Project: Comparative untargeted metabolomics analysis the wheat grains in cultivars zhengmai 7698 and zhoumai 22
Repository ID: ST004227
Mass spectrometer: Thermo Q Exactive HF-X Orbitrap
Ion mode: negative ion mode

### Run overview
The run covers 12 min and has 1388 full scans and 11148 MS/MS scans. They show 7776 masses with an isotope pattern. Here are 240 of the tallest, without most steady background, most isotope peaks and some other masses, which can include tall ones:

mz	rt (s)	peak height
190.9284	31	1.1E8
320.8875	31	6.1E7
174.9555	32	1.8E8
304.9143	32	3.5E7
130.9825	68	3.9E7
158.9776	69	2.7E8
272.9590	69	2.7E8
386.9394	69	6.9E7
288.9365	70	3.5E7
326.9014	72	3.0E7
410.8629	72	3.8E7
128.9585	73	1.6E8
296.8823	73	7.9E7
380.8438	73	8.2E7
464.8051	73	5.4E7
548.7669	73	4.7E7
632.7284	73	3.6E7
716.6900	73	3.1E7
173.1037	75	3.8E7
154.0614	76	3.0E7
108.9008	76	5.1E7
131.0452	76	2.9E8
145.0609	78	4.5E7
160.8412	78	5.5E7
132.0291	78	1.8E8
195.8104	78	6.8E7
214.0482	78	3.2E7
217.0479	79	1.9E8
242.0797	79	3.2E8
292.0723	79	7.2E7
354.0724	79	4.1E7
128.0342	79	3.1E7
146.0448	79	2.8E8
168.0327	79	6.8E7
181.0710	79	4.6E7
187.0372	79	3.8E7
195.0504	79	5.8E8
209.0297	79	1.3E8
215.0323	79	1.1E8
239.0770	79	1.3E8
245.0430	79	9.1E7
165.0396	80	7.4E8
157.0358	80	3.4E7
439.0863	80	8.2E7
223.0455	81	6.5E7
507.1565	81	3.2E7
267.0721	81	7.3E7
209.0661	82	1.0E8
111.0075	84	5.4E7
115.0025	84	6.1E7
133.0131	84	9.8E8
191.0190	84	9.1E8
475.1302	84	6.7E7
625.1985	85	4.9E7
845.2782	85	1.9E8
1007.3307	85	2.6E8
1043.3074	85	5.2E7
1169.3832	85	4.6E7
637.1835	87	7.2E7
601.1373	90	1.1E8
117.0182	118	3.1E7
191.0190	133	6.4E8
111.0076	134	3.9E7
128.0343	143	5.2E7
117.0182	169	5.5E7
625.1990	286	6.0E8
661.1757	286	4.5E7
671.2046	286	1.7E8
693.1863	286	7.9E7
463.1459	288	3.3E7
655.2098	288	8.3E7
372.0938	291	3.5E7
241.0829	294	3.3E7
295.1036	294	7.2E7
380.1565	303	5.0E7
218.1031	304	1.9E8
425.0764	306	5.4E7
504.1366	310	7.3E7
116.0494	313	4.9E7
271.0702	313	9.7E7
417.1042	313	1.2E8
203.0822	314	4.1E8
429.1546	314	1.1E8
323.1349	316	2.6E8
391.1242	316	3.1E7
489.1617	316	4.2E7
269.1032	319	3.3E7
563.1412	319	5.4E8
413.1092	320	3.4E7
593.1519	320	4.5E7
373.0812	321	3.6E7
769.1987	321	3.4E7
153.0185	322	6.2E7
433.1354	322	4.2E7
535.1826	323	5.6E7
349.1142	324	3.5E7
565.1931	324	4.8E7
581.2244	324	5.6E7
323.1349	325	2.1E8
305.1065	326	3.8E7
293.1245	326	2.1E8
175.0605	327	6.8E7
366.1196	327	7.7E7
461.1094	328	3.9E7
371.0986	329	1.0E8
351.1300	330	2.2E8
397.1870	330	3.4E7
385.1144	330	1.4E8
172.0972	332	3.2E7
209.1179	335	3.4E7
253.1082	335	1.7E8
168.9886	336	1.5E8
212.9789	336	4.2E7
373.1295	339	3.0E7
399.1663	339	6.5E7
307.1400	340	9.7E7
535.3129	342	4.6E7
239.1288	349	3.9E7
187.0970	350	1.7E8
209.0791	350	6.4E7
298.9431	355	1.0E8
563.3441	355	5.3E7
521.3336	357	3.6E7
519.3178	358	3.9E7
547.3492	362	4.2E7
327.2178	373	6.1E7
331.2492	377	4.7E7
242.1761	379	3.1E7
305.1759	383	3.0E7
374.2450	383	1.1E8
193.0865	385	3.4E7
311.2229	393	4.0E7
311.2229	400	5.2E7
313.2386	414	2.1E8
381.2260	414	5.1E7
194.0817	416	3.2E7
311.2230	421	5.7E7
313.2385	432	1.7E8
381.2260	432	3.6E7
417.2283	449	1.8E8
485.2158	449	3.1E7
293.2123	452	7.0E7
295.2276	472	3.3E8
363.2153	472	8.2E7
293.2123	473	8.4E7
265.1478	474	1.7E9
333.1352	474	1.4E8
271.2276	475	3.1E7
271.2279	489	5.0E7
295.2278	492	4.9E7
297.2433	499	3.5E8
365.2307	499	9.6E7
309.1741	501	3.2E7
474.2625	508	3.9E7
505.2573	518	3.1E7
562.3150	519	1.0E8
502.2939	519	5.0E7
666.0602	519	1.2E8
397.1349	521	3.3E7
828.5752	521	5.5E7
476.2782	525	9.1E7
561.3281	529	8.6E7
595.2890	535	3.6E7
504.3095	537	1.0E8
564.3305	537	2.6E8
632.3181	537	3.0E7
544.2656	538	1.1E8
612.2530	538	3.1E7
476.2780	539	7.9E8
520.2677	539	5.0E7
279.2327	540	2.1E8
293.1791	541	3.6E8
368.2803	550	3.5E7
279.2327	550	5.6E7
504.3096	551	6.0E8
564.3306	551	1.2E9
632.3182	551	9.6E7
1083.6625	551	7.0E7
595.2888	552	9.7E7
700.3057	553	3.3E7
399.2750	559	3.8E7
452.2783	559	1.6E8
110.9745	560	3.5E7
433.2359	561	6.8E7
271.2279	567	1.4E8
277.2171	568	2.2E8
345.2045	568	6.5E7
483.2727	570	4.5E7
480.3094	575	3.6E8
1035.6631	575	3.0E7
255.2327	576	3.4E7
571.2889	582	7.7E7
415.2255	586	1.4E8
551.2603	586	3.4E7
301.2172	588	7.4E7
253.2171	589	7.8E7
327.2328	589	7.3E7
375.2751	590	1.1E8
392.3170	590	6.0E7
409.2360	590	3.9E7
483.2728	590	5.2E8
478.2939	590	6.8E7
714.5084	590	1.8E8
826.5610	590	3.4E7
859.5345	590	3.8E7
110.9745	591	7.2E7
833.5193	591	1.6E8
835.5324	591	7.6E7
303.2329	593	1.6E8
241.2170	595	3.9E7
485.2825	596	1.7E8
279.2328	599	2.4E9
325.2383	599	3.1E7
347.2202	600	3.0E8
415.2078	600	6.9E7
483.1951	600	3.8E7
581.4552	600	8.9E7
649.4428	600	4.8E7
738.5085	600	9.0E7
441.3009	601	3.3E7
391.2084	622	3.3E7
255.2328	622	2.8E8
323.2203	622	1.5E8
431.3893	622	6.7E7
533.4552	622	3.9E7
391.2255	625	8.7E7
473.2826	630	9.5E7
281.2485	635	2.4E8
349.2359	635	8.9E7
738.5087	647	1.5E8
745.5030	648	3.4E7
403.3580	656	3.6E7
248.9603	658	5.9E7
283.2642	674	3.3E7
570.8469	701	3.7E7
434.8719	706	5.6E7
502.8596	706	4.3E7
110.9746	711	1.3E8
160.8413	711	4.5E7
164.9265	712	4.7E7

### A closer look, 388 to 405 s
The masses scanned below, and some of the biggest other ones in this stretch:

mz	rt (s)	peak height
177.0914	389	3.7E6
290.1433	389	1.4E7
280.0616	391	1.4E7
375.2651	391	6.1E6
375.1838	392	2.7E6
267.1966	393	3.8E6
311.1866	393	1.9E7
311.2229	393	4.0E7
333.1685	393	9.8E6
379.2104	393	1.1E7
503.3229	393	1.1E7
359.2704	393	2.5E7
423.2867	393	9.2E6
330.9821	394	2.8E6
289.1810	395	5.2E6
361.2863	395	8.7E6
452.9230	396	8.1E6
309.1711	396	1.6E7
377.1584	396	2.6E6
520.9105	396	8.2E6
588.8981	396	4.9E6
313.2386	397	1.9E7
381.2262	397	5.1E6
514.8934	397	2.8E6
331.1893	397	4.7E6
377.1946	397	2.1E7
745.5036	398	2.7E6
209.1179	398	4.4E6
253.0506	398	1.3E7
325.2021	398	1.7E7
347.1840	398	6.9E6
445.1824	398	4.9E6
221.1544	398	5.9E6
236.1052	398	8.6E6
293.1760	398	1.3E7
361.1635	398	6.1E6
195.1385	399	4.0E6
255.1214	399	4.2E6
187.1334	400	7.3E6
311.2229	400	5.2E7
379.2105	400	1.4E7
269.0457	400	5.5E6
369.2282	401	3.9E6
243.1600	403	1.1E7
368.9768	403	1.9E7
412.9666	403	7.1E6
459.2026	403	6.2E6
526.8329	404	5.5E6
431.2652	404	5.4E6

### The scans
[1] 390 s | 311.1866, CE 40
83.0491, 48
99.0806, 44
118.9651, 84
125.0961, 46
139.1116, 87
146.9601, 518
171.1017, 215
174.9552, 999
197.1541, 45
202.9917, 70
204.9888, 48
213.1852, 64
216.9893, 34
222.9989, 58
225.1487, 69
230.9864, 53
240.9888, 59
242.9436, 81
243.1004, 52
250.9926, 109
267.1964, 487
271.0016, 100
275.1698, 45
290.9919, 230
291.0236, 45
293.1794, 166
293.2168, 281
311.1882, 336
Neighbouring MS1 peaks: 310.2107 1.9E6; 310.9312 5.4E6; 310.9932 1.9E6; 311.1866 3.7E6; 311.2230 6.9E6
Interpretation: Tentative composition C17H27O5-. This ion alone may not settle the call. The spectrum may be mixed.

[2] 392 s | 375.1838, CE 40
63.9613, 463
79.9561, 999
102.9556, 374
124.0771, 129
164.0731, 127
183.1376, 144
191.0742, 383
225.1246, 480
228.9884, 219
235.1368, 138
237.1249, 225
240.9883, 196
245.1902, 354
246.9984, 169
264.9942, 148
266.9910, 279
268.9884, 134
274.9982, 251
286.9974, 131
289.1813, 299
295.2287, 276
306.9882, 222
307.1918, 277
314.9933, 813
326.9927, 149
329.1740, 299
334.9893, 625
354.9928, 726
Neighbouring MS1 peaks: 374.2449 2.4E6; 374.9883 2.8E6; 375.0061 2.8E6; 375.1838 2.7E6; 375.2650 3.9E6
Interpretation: No confident match or formula. The spectrum may be mixed.

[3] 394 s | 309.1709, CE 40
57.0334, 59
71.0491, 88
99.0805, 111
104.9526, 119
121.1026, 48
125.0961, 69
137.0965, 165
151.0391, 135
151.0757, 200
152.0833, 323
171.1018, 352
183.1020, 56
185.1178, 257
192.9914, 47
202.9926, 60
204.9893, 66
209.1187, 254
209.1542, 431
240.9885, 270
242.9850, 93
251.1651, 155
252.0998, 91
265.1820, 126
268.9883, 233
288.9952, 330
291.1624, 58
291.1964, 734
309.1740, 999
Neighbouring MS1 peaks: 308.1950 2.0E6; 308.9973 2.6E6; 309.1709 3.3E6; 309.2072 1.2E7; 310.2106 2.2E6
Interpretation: Unknown. The spectrum may be mixed.

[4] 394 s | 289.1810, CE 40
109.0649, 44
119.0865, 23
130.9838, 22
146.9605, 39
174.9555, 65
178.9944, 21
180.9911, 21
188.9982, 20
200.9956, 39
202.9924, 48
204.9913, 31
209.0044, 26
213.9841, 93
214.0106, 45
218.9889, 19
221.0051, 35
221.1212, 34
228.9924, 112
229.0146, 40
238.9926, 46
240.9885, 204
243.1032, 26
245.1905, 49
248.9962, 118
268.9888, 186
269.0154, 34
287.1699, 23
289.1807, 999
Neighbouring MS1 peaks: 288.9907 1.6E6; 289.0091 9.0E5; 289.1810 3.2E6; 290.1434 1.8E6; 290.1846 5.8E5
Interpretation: Composition C18H25O3-; not identified further. This ion alone may not settle the call. The spectrum may be mixed.

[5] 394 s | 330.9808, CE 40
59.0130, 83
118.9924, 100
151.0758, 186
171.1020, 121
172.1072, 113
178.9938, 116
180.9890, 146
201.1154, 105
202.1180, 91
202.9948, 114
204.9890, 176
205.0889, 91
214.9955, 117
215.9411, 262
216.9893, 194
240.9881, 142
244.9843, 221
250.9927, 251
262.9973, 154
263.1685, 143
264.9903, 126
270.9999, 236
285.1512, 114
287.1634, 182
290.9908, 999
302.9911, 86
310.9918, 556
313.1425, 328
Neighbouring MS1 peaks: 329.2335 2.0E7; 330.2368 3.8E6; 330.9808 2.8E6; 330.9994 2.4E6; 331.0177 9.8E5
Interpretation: No confident match or formula. The spectrum may be mixed.

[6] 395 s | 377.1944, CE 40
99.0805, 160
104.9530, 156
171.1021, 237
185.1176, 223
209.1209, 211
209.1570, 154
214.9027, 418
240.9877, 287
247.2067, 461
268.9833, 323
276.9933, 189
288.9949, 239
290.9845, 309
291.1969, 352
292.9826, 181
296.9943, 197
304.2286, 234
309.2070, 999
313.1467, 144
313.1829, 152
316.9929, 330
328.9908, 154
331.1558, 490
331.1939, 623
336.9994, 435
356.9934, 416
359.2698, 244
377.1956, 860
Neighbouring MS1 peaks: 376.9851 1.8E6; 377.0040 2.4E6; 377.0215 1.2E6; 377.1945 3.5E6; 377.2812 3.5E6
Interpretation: Unassigned. The spectrum may be mixed.

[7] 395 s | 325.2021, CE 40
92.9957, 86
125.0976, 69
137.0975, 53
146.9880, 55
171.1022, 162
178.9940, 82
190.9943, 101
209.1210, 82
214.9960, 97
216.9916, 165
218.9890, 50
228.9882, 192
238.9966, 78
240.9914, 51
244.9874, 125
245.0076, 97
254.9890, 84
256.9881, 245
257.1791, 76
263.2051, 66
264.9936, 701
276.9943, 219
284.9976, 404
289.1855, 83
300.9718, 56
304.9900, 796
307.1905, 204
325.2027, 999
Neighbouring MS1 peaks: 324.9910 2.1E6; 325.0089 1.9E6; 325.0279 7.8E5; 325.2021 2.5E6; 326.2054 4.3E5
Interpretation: Not annotated. The spectrum may be mixed.

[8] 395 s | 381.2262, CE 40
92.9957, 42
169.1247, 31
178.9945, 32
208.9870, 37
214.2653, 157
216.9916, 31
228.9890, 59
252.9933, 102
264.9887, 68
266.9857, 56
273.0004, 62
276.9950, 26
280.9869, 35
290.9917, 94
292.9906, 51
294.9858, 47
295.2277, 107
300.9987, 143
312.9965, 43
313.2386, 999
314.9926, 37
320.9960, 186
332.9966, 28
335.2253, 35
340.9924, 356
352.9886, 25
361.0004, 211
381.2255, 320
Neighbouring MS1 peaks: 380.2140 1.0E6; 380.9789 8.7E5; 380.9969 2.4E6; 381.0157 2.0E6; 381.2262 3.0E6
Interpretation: Tentative composition C19H34NaO6-. This ion alone may not settle the call. The spectrum may be mixed.

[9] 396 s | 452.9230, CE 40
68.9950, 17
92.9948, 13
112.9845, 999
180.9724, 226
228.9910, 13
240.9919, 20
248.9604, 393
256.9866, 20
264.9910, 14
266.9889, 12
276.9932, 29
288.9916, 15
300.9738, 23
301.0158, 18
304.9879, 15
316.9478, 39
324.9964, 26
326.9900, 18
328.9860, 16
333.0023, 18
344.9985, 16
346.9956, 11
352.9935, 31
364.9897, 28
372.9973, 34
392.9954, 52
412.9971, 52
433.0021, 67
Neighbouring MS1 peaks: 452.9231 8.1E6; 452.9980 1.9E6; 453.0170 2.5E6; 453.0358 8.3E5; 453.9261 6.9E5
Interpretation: Reads as inorganic or metal-containing ion.

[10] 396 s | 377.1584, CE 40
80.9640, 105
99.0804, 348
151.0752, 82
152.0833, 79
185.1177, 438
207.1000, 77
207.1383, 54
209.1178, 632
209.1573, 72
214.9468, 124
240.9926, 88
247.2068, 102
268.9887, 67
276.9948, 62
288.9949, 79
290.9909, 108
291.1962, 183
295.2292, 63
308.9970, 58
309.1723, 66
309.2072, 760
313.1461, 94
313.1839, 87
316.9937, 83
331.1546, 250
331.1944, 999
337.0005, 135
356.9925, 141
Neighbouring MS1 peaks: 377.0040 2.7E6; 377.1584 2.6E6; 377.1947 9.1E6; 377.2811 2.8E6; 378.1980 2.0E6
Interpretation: Tentative composition C18H26NaO7-. This ion alone may not settle the call. The spectrum may be mixed.

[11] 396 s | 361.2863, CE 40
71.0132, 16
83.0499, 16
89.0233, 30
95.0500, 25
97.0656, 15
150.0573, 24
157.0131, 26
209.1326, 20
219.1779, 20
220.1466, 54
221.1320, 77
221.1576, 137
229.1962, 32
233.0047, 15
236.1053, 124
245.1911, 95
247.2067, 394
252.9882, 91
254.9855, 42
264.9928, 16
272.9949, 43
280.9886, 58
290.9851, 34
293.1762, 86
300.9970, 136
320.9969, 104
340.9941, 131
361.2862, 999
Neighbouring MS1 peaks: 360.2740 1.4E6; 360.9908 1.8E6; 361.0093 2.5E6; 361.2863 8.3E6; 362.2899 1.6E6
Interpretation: No annotation.

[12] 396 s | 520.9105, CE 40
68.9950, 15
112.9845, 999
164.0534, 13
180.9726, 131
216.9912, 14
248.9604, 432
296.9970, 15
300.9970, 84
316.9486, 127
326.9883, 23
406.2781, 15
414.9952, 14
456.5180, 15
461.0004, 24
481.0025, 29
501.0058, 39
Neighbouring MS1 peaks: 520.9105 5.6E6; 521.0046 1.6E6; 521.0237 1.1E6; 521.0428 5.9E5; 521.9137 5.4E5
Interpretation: Reads as inorganic or metal-containing ion.

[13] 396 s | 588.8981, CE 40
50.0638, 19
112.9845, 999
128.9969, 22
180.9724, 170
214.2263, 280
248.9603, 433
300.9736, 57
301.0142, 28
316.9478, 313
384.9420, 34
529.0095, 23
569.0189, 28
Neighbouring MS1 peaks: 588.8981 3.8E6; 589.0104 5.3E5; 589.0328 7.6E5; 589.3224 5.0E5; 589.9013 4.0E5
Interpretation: Reads as inorganic or metal-containing ion.

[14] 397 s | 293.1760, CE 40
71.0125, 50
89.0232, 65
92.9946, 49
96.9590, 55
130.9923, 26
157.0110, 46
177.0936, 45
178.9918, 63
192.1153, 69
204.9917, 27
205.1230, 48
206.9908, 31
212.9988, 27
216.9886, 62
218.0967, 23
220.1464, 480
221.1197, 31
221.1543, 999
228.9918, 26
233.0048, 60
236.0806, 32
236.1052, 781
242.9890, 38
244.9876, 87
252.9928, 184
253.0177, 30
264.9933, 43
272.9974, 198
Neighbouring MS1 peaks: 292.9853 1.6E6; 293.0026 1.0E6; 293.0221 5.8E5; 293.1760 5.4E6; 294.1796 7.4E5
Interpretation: Composition C17H25O4-; not identified further. A better scan would help confirm this.

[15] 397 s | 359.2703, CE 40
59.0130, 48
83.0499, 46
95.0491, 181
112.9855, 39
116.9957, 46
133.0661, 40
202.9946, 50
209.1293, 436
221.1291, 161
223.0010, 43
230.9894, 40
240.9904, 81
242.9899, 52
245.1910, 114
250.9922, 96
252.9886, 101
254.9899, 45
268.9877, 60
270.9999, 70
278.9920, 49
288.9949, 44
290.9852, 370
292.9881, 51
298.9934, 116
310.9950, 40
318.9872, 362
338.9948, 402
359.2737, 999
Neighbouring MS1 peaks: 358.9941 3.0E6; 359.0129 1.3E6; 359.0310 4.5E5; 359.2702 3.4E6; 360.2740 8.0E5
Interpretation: Not annotated. The spectrum may be mixed.

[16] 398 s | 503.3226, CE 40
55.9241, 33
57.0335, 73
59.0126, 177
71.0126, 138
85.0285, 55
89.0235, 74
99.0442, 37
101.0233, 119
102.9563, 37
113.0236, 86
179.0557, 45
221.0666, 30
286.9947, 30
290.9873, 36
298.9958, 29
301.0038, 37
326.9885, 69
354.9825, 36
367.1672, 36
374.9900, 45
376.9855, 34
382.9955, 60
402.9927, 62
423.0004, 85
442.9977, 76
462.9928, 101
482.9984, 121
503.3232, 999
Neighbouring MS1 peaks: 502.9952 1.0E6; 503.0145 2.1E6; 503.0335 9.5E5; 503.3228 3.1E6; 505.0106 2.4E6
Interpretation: No annotation. The spectrum may be mixed.

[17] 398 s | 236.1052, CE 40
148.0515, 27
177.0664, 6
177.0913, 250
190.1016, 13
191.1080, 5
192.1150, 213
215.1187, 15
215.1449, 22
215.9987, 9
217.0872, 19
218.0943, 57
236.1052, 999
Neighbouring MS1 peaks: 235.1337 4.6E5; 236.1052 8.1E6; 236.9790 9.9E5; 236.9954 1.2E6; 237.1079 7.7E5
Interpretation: Neutral losses: H2O to 218.0943, CO2 to 192.1150.

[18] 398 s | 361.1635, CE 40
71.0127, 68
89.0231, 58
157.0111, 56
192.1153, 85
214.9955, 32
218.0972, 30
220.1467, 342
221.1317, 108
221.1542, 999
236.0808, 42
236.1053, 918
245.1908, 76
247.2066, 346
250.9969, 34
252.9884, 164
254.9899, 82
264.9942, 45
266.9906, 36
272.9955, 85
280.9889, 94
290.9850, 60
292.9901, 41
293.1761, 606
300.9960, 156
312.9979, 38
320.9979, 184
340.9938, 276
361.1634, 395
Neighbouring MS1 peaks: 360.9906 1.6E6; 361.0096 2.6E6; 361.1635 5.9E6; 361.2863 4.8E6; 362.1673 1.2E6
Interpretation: Tentative composition C20H25O6-. The spectrum may be mixed.

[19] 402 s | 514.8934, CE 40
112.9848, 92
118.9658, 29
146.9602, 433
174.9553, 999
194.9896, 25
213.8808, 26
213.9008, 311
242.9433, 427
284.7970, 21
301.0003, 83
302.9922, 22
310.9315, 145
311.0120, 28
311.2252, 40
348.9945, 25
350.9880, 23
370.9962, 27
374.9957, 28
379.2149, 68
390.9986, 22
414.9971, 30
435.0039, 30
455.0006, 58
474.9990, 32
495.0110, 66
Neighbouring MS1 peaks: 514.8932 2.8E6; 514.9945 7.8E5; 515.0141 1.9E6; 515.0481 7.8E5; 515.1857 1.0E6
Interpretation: Reads as inorganic or metal-containing ion. The spectrum may be mixed.

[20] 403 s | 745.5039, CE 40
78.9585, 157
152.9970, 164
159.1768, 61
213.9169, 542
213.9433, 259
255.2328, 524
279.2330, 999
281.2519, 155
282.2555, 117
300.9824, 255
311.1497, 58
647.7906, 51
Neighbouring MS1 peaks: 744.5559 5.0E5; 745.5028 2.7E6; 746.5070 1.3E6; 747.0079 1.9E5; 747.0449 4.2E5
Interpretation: Composition C40H74O10P-; not identified further. A better scan would help confirm this.

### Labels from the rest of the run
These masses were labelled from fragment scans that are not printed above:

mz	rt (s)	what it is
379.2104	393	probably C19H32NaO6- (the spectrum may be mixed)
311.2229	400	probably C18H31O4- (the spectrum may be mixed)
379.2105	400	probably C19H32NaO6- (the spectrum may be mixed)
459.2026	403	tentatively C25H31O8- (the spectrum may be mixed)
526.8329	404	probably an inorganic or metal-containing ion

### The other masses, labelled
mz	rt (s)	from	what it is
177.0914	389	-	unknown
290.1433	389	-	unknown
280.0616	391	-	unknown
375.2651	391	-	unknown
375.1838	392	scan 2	unknown
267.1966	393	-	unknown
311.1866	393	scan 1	tentatively C17H27O5- (the spectrum may be mixed)
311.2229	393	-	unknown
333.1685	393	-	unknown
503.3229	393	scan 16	unknown
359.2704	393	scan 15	unknown
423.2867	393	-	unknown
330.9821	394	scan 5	unknown
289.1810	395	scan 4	probably C18H25O3- (the spectrum may be mixed)
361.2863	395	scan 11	unknown
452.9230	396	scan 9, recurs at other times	probably an inorganic or metal-containing ion (perhaps background, or a peak's tail)
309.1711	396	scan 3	unknown
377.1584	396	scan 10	tentatively C18H26NaO7- (the spectrum may be mixed)
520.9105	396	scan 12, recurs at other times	probably an inorganic or metal-containing ion (perhaps background, or a peak's tail)
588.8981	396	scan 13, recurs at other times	probably an inorganic or metal-containing ion (perhaps background, or a peak's tail)
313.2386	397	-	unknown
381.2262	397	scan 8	tentatively C19H34NaO6- (the spectrum may be mixed)
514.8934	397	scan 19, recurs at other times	probably an inorganic or metal-containing ion (perhaps background, or a peak's tail)
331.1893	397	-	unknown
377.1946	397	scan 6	unknown
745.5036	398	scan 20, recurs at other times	probably C40H74O10P- (perhaps background, or a peak's tail)
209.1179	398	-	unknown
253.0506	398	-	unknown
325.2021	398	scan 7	unknown
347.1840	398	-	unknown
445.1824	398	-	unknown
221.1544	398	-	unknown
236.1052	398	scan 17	unknown
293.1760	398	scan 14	probably C17H25O4-
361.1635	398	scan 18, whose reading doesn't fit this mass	unknown
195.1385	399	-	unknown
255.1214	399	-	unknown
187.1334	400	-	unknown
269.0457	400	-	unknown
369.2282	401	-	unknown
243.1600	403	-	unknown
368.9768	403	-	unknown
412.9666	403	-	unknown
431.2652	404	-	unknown